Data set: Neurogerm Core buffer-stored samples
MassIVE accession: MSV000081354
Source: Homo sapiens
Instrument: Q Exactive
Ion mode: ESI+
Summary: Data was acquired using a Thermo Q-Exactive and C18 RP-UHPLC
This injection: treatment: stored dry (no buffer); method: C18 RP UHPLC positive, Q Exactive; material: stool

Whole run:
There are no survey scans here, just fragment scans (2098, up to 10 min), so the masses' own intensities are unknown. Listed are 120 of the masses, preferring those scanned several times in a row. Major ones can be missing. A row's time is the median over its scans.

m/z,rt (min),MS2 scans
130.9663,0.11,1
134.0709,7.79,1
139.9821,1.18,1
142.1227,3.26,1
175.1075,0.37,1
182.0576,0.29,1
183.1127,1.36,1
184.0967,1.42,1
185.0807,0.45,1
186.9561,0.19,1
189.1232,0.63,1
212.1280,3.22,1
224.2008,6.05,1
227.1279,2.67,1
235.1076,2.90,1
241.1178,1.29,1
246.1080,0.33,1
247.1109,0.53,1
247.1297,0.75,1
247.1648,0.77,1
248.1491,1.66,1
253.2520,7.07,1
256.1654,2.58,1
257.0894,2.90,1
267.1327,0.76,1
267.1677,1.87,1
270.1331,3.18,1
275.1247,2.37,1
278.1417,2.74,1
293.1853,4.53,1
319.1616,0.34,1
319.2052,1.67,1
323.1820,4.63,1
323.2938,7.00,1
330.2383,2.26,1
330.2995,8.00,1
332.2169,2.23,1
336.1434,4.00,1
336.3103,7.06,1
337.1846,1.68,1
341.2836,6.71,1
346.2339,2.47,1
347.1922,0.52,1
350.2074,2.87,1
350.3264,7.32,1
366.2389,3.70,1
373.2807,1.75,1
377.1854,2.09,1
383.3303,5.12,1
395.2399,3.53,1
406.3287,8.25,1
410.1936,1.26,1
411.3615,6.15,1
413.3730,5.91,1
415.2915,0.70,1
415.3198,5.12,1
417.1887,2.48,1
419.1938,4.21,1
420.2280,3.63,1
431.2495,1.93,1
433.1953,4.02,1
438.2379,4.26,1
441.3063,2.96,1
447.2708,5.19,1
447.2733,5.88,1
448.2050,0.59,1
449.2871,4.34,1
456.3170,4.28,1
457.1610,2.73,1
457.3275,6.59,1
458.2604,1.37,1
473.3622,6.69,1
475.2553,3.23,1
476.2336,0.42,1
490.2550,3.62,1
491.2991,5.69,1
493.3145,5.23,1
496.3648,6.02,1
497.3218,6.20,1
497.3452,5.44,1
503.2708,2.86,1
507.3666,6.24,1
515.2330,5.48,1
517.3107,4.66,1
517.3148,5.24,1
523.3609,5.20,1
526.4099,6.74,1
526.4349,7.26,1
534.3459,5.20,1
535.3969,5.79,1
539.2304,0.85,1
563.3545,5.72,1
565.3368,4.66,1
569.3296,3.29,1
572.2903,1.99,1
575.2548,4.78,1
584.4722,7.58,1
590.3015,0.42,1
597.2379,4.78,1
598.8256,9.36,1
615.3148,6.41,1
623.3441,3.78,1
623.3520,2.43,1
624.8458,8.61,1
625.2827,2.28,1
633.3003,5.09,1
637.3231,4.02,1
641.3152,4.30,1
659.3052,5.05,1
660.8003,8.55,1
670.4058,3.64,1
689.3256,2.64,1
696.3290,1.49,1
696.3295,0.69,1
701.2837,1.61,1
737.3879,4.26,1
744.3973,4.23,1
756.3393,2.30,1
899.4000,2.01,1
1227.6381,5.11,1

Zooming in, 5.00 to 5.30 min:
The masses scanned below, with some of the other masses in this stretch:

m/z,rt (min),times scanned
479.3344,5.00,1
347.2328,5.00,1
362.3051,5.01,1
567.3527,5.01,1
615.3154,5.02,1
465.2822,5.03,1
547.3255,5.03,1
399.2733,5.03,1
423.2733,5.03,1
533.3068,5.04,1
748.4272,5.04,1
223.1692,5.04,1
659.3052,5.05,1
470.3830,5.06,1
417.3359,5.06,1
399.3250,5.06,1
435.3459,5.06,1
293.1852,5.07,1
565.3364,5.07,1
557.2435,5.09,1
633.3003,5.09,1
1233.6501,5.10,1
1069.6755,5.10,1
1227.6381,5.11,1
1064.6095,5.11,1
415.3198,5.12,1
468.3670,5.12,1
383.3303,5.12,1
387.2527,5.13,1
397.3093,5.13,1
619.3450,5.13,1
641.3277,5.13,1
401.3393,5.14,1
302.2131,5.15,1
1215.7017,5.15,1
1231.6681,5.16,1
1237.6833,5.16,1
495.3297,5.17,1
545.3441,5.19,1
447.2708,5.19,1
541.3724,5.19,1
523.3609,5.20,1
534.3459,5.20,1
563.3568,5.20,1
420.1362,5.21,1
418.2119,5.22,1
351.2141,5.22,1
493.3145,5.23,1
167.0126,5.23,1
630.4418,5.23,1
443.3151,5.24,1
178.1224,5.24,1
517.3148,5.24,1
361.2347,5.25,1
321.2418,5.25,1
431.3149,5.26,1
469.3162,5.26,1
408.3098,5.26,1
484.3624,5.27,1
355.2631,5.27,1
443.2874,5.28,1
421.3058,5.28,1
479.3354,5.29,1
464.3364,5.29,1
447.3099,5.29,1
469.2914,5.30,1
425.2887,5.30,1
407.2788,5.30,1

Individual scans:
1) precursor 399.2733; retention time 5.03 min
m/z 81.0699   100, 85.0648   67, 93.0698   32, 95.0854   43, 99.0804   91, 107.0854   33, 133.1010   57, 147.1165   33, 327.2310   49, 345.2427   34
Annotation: Peaks explained: 133.1010 C10H13+, 99.0804 C6H11O+, 85.0648 C5H9O+, 81.0699 C6H9+. Likely formula C22H38O6 ([M+H]+, ion C22H39O6+).

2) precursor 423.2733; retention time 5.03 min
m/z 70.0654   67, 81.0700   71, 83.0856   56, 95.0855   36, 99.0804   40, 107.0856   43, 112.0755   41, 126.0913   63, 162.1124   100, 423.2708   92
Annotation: Fragments with one fitting formula: 107.0856 C8H11+, 95.0855 C7H11+, 83.0856 C6H11+, 81.0700 C6H9+, 70.0654 C4H8N+. No formula scored well. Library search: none.

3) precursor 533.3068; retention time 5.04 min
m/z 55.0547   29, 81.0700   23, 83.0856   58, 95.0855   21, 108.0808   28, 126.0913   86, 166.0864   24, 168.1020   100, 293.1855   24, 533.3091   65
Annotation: Fragments with one fitting formula: 108.0808 C7H10N+, 95.0855 C7H11+, 83.0856 C6H11+, 81.0700 C6H9+, 55.0547 C4H7+. No formula scored well. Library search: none.

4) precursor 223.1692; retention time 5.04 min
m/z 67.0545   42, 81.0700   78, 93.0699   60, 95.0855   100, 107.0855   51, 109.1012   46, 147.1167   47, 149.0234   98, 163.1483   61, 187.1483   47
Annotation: Fragment formulas: 95.0855 C7H11+, 81.0700 C6H9+. Ion formula C14H23O2+; adduct and structure open.

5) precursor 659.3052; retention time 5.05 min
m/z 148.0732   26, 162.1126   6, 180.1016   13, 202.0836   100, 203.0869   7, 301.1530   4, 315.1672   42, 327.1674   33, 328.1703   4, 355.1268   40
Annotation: Ion formula probably C34H44N4NaO8+.

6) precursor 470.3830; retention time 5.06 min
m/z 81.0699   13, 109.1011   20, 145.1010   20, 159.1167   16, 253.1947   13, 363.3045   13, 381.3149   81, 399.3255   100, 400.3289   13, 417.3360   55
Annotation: Fragment formulas: 417.3360 C27H45O3+, 399.3255 C27H43O2+, 381.3149 C27H41O+, 109.1011 C8H13+. Likely formula C27H48O5 ([M+NH4]+, ion C27H52NO5+). Likely class: Steroids and steroid derivatives.
Ranked candidates for C27H48O5 [M+NH4]+: 5beta-Bufol, CC(CCCC(C)(O)CO)C1CCC2C3C(O)CC4CC(O)CCC4(C)C3CC(O)C12C: 0.14; 5b-Cholestane-3a,7a,12a,24,25-pentol, CC(CCC(O)C(C)(C)O)C1CCC2C3C(O)CC4CC(O)CCC4(C)C3CC(O)C12C: 0.08; 5b-Cholestane-3a,7a,12a,23R,25-pentol, CC(CC(O)CC(C)(C)O)C1CCC2C3C(O)CC4CC(O)CCC4(C)C3CC(O)C12C: 0.05; 5beta-cholestane-3alpha,7alpha,12alpha,24,26-pentol, CC(CO)C(O)CCC(C)C1CCC2C3C(O)CC4CC(O)CCC4(C)C3CC(O)C12C: 0.04; something else: 0.69

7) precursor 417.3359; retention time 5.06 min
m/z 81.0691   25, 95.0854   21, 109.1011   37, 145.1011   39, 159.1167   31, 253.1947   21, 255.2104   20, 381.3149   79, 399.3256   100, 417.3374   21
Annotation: Appears at about the same time as scan 6, and together they fit one molecule, C27H48O5, as [M+NH4]+ there and [M+H-2H2O]+ here. The ion is then C27H45O3+.

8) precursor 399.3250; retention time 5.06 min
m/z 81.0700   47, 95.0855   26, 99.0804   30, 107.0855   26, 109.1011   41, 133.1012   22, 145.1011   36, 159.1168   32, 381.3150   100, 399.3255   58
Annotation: Ion formula C27H43O2+; adduct and structure open. Likely class: Steroids and steroid derivatives.

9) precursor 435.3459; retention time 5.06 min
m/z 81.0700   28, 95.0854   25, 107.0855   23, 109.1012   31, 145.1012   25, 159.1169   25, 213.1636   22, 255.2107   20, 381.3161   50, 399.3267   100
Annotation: Elutes with scan 6, and together they fit one molecule, C27H48O5, as [M+NH4]+ there and [M+H-H2O]+ here. That would make the ion C27H47O4+.

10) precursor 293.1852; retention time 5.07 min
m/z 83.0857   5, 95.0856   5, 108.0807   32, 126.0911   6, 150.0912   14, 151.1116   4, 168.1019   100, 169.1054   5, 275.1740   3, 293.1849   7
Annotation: Assigned product ions: 168.1019 C9H14NO2+, 150.0912 C9H12NO+, 126.0911 C7H12NO+, 108.0807 C7H10N+. Ion formula C16H25N2O3+; adduct and structure open.

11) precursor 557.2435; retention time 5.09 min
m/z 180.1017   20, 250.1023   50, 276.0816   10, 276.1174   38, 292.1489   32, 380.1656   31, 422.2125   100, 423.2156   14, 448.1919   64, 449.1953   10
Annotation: Peaks explained: 276.1174 C19H15FN+, 250.1023 C17H13FN+. [M+H]+ of C33H33FN2O5; a weak lead is O-Hydroxyatorvastatin lactone, CC(C)c1c(C(=O)Nc2ccccc2O)c(-c2ccccc2)c(-c2ccc(F)cc2)n1CCC1CC(O)CC(=O)O1 or something close to it. Likely class: Pyrroles.
Ranked candidates for C33H33FN2O5 [M+H]+: O-Hydroxyatorvastatin lactone, CC(C)c1c(C(=O)Nc2ccccc2O)c(-c2ccccc2)c(-c2ccc(F)cc2)n1CCC1CC(O)CC(=O)O1: 0.28; P-Hydroxyatorvastatin lactone, CC(C)c1c(C(=O)Nc2ccc(O)cc2)c(-c2ccccc2)c(-c2ccc(F)cc2)n1CCC1CC(O)CC(=O)O1: 0.09; something else: 0.63

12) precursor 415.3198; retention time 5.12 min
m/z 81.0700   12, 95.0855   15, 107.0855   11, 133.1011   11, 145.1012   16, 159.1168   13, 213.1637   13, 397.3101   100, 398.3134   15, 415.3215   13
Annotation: Fragments: 397.3101 C27H41O2+, 145.1012 C11H13+, 95.0855 C7H11+. Ion formula C27H43O3+; adduct and structure open. Likely class: Steroids and steroid derivatives.

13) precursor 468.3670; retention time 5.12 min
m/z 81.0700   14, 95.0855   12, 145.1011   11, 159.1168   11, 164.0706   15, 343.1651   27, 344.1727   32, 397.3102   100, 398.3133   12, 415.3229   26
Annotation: Ion formula probably C27H50NO5+. Likely class: Steroids and steroid derivatives.

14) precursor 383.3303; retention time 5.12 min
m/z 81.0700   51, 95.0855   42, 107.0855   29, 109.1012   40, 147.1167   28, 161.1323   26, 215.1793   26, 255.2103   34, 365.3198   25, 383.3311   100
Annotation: Peaks explained: 255.2103 C19H27+, 147.1167 C11H15+, 109.1012 C8H13+, 107.0855 C8H11+, 95.0855 C7H11+, 81.0700 C6H9+. Ion formula C27H43O+; adduct and structure open. Likely class: Steroids and steroid derivatives.

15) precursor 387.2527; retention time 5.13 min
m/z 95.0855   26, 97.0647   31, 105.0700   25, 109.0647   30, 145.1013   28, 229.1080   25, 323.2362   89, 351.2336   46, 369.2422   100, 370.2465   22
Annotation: Assigned ions: 369.2422 C24H33O3+, 351.2336 C24H31O2+, 323.2362 C23H31O+, 97.0647 C6H9O+. Ion formula C24H35O4+; adduct and structure open. Likely class: Steroids and steroid derivatives.

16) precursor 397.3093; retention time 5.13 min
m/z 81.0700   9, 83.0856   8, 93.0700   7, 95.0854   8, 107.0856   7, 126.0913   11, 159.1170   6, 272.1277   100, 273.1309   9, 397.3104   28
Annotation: Ion formula probably C27H41O2+. Another ion of the same compound would help confirm this. Some main peaks are unassigned, so the spectrum may be mixed.

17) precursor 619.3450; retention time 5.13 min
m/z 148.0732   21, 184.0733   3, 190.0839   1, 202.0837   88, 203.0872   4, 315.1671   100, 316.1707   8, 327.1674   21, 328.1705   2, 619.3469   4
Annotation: Assigned ions: 202.0837 C10H13NNaO2+, 148.0732 C7H11NNaO+. Likely Stercobilinogen, CCC1C(=O)NC(Cc2[nH]c(Cc3[nH]c(CC4NC(=O)C(C)C4CC)c(C)c3CCC(=O)O)c(CCC(=O)O)c2C)C1C (C33H48N4O6, [M+Na]+).
Ranked candidates for C33H48N4O6 [M+Na]+: Stercobilinogen, CCC1C(=O)NC(Cc2[nH]c(Cc3[nH]c(CC4NC(=O)C(C)C4CC)c(C)c3CCC(=O)O)c(CCC(=O)O)c2C)C1C: 0.77; something else: 0.23

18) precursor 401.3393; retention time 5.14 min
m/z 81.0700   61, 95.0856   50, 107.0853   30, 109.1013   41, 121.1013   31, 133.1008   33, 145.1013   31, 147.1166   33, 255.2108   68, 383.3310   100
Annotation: Peaks explained: 383.3310 C27H43O+, 255.2108 C19H27+, 95.0856 C7H11+, 81.0700 C6H9+. Ion formula C27H45O2+; adduct and structure open. Likely class: Steroids and steroid derivatives.

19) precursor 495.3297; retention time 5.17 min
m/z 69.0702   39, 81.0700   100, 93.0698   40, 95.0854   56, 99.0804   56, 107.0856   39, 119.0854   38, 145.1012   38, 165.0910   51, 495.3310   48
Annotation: Assigned product ions: 165.0910 C10H13O2+, 107.0856 C8H11+, 99.0804 C6H11O+, 95.0854 C7H11+, 93.0698 C7H9+, 81.0700 C6H9+. Ion formula C28H47O7+; adduct and structure open.
Ranked candidates for C28H46O7 [M+H]+: Pladienolide A, CCC(O)C(C)C1OC1CC(C)C=CC=C(C)C1OC(=O)CC(O)CCC(C)(O)C(O)C=CC1C: 0.10; CCC(O)C(C)C1OC1CC(C)C=CC=CC1OC(=O)C(C)C(O)CCC(C)(O)C(O)C=CC1C: 0.07; CCC(O)C(C)C1OC1CC(C)(O)C=CC=C(C)C1OC(=O)CC(O)CCC(C)(O)CC=CC1C: 0.04; CCC(O)C(C)C1OC1CC(C)C=CC=C(C)C1OC(=O)CC(O)CCC(C)(O)CCC(=O)C1C: 0.03; something else: 0.76

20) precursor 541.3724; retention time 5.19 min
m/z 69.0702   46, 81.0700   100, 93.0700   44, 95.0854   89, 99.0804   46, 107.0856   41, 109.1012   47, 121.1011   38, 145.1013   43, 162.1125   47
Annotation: Fragments with one fitting formula: 109.1012 C8H13+, 95.0854 C7H11+, 93.0700 C7H9+, 81.0700 C6H9+, 69.0702 C5H9+. Tentative formulas, best first: C30H53O8+ 0.66. The first would be C30H52O8 as [M+H]+. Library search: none.

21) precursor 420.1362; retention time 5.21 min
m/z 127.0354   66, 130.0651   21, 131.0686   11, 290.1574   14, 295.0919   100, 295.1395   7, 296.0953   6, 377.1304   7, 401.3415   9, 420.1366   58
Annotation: Peaks explained: 377.1304 C19H19F2N2O4+, 295.0919 C19H13F2O+, 130.0651 C9H8N+. Likely Dolutegravir, CC1CCOC2Cn3cc(C(=O)NCc4ccc(F)cc4F)c(=O)c(O)c3C(=O)N12 (C20H19F2N3O5, [M+H]+). Likely class: Pyridines and derivatives.
Ranked candidates for C20H19F2N3O5 [M+H]+: Dolutegravir, CC1CCOC2Cn3cc(C(=O)NCc4ccc(F)cc4F)c(=O)c(O)c3C(=O)N12: 0.78; COc1c2n(cc(C(=O)NCc3ccc(F)cc3F)c1=O)CC1OCC(C)N1C2=O: 0.06; CC1COC2(C)Cn3cc(C(=O)NCc4ccc(F)cc4F)c(=O)c(O)c3C(=O)N12: 0.04; something else: 0.12

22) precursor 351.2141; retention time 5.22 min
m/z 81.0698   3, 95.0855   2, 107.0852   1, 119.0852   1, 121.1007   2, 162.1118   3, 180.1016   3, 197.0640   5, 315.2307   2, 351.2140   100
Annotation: Ion formula C18H32NaO5+; adduct and structure open. Another ion of the same compound would help confirm this.

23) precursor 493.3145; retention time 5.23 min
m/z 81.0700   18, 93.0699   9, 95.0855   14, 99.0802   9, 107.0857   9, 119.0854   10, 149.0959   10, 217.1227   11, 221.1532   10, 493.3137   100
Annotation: Assigned product ions: 217.1227 C14H17O2+, 119.0854 C9H11+, 95.0855 C7H11+, 81.0700 C6H9+. Ion formula probably C28H45O7+.

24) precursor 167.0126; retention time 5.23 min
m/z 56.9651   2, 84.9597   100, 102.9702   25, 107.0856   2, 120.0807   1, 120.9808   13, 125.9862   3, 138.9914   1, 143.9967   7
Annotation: Likely inorganic or metal-containing ion.

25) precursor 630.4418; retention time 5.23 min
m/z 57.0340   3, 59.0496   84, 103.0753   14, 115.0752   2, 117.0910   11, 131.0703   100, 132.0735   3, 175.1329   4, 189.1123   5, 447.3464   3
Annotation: Fragments: 131.0703 C6H11O3+, 103.0753 C5H11O2+, 59.0496 C3H7O+. Likely formula C30H60O12 ([M+NH4]+, ion C30H64NO12+).
Ranked candidates for C30H60O12 [M+NH4]+: CC(O)COC(C)COC(C)COC(C)COC(C)COC(C)COC(C)COC(C)COC(C)COC(C)C(=O)O (in silico): 0.11; CC(O)COC(C)COC(C)COC(C)COC(C)COC(C)COC(C)COC(C)COC(C)COCCC(=O)O: 0.04; something else: 0.85

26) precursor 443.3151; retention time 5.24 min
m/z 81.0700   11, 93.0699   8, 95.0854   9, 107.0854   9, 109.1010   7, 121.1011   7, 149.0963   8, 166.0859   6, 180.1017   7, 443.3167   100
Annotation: Peaks explained: 149.0963 C10H13O+, 107.0854 C8H11+, 95.0854 C7H11+, 81.0700 C6H9+. Ion formula probably C28H43O4+.

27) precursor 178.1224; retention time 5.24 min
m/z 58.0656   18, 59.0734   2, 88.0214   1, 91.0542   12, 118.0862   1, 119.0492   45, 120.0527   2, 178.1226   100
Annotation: Assigned product ions: 119.0492 C8H7O+, 91.0542 C7H7+, 58.0656 C3H8N+. Ion formula C11H16NO+; adduct and structure open. Likely class: Benzene and substituted derivatives.
Ranked candidates for C11H16NO [M]+: (3-formylphenyl)methyl-trimethylazanium, C[N+](C)(C)Cc1cccc(C=O)c1: 0.34; (2-formylphenyl)methyl-trimethylazanium, C[N+](C)(C)Cc1ccccc1C=O: 0.27; trimethyl(phenacyl)azanium, C[N+](C)(C)CC(=O)c1ccccc1: 0.16; (4-formylphenyl)methyl-trimethylazanium, C[N+](C)(C)Cc1ccc(C=O)cc1: 0.04; something else: 0.19

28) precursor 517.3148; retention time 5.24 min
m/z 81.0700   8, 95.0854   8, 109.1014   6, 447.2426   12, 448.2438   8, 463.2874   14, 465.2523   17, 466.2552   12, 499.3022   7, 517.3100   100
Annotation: Fragments with one fitting formula: 109.1014 C8H13+, 95.0854 C7H11+, 81.0700 C6H9+. No formula scored well. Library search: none.

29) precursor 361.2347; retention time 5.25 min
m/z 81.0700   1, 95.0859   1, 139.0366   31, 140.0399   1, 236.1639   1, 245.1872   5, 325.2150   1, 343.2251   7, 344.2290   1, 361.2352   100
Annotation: Assigned ions: 343.2251 C20H32NaO3+, 245.1872 C15H26NaO+, 139.0366 C5H8NaO3+. Likely formula C20H34O4 ([M+Na]+, ion C20H34NaO4+).

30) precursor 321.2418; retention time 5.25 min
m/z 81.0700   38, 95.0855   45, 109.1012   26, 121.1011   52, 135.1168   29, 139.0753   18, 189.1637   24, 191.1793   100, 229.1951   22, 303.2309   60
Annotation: Fragment formulas: 303.2309 C20H31O2+, 191.1793 C14H23+, 135.1168 C10H15+, 121.1011 C9H13+, 95.0855 C7H11+, 81.0700 C6H9+. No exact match. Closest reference: Sclareolide, CC1(C)CCCC2(C)C1CCC1(C)OC(=O)CC12 ([M+H]+ 251.2006), shifted by +70.0419 (+C4H6O). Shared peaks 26, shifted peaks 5. Formula C20H32O3, [M+H]+. Treat the relationship as a lead only.

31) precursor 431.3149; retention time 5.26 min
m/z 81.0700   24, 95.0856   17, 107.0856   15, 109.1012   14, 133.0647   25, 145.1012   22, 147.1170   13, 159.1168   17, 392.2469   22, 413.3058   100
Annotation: Peaks explained: 413.3058 C27H41O3+, 133.0647 C9H9O+. Ion formula C27H43O4+; adduct and structure open. Likely class: Steroids and steroid derivatives.

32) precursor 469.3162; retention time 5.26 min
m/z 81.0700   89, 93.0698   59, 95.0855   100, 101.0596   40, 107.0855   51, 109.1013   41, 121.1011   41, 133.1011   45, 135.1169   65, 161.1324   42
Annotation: Tentative formulas, best first: C26H45O7+ 0.59. The first would be C26H44O7 as [M+H]+. Assuming C26H45O7+: fragments: 135.1169 C10H15+, 133.1011 C10H13+, 107.0855 C8H11+, 95.0855 C7H11+, 93.0698 C7H9+, 81.0700 C6H9+. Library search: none.

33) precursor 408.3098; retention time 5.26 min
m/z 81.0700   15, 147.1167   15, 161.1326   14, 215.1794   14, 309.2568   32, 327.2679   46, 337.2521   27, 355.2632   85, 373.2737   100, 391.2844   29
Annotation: Assigned ions: 373.2737 C24H37O3+, 355.2632 C24H35O2+, 327.2679 C23H35O+, 309.2568 C23H33+. Ion formula C24H42NO4+; adduct and structure open. Likely class: Steroids and steroid derivatives.

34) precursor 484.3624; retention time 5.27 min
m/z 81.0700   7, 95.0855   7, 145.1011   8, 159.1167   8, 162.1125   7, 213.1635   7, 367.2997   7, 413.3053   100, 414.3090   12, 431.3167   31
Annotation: Fragments: 431.3167 C27H43O4+, 413.3053 C27H41O3+, 213.1635 C16H21+, 159.1167 C12H15+, 145.1011 C11H13+, 95.0855 C7H11+. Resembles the [M+NH4]+ spectrum of trihydroxycholestanoic acid (CC(CCCC(C)C1CCC2C3C(O)CC4CC(O)CCC4(C)C3CC(O)C12C)C(=O)O, m/z 468.3684); the precursor differs by +O. 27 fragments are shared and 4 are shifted. Ion C27H50NO6+, neutral C27H46O6. Suggests an extra oxygen (hydroxylated or oxidized form). The link is tentative.

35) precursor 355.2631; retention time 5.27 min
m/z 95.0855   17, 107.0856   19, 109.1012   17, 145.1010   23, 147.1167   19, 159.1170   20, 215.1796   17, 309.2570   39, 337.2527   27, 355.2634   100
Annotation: Fragments: 337.2527 C24H33O+, 309.2570 C23H33+, 145.1010 C11H13+. Ion formula C24H35O2+; adduct and structure open. Likely class: Steroids and steroid derivatives.

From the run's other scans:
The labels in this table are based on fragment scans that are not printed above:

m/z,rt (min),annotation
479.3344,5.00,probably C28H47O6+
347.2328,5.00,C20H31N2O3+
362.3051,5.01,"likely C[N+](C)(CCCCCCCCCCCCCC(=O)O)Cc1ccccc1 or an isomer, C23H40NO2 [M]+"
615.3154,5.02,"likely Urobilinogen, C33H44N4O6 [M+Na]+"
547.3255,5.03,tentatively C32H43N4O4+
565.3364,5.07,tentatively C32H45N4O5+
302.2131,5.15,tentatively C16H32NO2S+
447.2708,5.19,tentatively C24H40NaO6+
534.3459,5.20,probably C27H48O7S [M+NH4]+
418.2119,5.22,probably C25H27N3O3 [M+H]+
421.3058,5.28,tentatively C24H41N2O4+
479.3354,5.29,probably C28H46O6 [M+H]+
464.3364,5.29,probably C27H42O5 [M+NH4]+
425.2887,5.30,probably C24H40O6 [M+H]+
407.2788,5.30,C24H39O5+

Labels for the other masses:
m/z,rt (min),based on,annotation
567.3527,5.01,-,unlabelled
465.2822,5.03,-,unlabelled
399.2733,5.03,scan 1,probably C22H38O6 [M+H]+
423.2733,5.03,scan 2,unlabelled
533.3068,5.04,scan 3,unlabelled
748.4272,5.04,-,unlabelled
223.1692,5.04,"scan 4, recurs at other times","C14H23O2+ (perhaps background, or a peak's tail)"
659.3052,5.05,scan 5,tentatively C34H44N4NaO8+
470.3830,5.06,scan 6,probably C27H48O5 [M+NH4]+
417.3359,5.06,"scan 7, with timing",probably [M+H-2H2O]+ of the molecule that gives 470.3830 (C27H48O5)
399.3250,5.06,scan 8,C27H43O2+
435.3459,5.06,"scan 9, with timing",probably [M+H-H2O]+ of the molecule that gives 470.3830 (C27H48O5)
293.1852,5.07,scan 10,C16H25N2O3+
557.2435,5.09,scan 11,"tentatively O-Hydroxyatorvastatin lactone or an isomer, C33H33FN2O5 [M+H]+"
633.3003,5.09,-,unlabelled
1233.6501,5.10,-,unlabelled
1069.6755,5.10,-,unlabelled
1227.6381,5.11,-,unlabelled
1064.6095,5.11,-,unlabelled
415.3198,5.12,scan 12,C27H43O3+
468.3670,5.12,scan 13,tentatively C27H50NO5+
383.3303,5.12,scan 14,C27H43O+
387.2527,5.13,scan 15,C24H35O4+
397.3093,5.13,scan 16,tentatively C27H41O2+ (the spectrum may be mixed)
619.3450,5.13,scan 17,"likely Stercobilinogen, C33H48N4O6 [M+Na]+"
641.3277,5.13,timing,probably [M+2Na-H]+ of the molecule that gives 619.3450 (likely Stercobilinogen)
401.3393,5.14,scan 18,C27H45O2+
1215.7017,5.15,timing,probably [2M+Na]+ of the molecule that gives 619.3450 (likely Stercobilinogen)
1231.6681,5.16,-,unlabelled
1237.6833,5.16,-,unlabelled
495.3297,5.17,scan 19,C28H47O7+
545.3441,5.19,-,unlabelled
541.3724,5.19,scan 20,unlabelled
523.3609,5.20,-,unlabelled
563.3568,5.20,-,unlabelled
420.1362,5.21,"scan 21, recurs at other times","likely Dolutegravir, C20H19F2N3O5 [M+H]+ (perhaps background, or a peak's tail)"
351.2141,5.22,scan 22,probably C18H32NaO5+
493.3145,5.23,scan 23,tentatively C28H45O7+
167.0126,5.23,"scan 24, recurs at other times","probably an inorganic or metal-containing ion (perhaps background, or a peak's tail)"
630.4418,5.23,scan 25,probably C30H60O12 [M+NH4]+
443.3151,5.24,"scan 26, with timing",probably [M+H-2H2O]+ of the molecule that gives 479.3354 (C28H46O6)
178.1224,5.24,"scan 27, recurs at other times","C11H16NO+ (perhaps background, or a peak's tail)"
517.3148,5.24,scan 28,unlabelled
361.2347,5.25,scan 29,probably C20H34O4 [M+Na]+
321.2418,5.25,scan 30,probably C20H32O3 [M+H]+
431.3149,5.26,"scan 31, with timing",probably [M+H-2H2O]+ of the molecule that gives 484.3624 (C27H46O6)
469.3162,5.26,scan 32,unlabelled
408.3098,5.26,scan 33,C24H42NO4+
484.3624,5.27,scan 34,probably C27H46O6 [M+NH4]+
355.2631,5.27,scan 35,C24H35O2+
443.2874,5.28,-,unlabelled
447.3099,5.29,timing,probably [M+H]+ of the molecule that gives 464.3364 (C27H42O5)
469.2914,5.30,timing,probably [M+Na]+ of the molecule that gives 464.3364 (C27H42O5)

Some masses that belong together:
- At 5.06 min, 3 masses probably come from one molecule, C27H48O5: 470.3830 [M+NH4]+, 435.3459 [M+H-H2O]+ and 417.3359 [M+H-2H2O]+.
- At 5.13 min, 3 masses probably come from one molecule, likely Stercobilinogen (C33H48N4O6): 619.3450 [M+Na]+, 641.3277 [M+2Na-H]+ and 1215.7017 [2M+Na]+.
- At 5.27 min, 2 masses probably come from one molecule, C27H46O6: 484.3624 [M+NH4]+ and 431.3149 [M+H-2H2O]+.
- At 5.29 min, 2 masses probably come from one molecule, C28H46O6: 479.3354 [M+H]+ and 443.3151 [M+H-2H2O]+.
- At 5.29 min, 3 masses probably come from one molecule, C27H42O5: 464.3364 [M+NH4]+, 447.3099 [M+H]+ and 469.2914 [M+Na]+.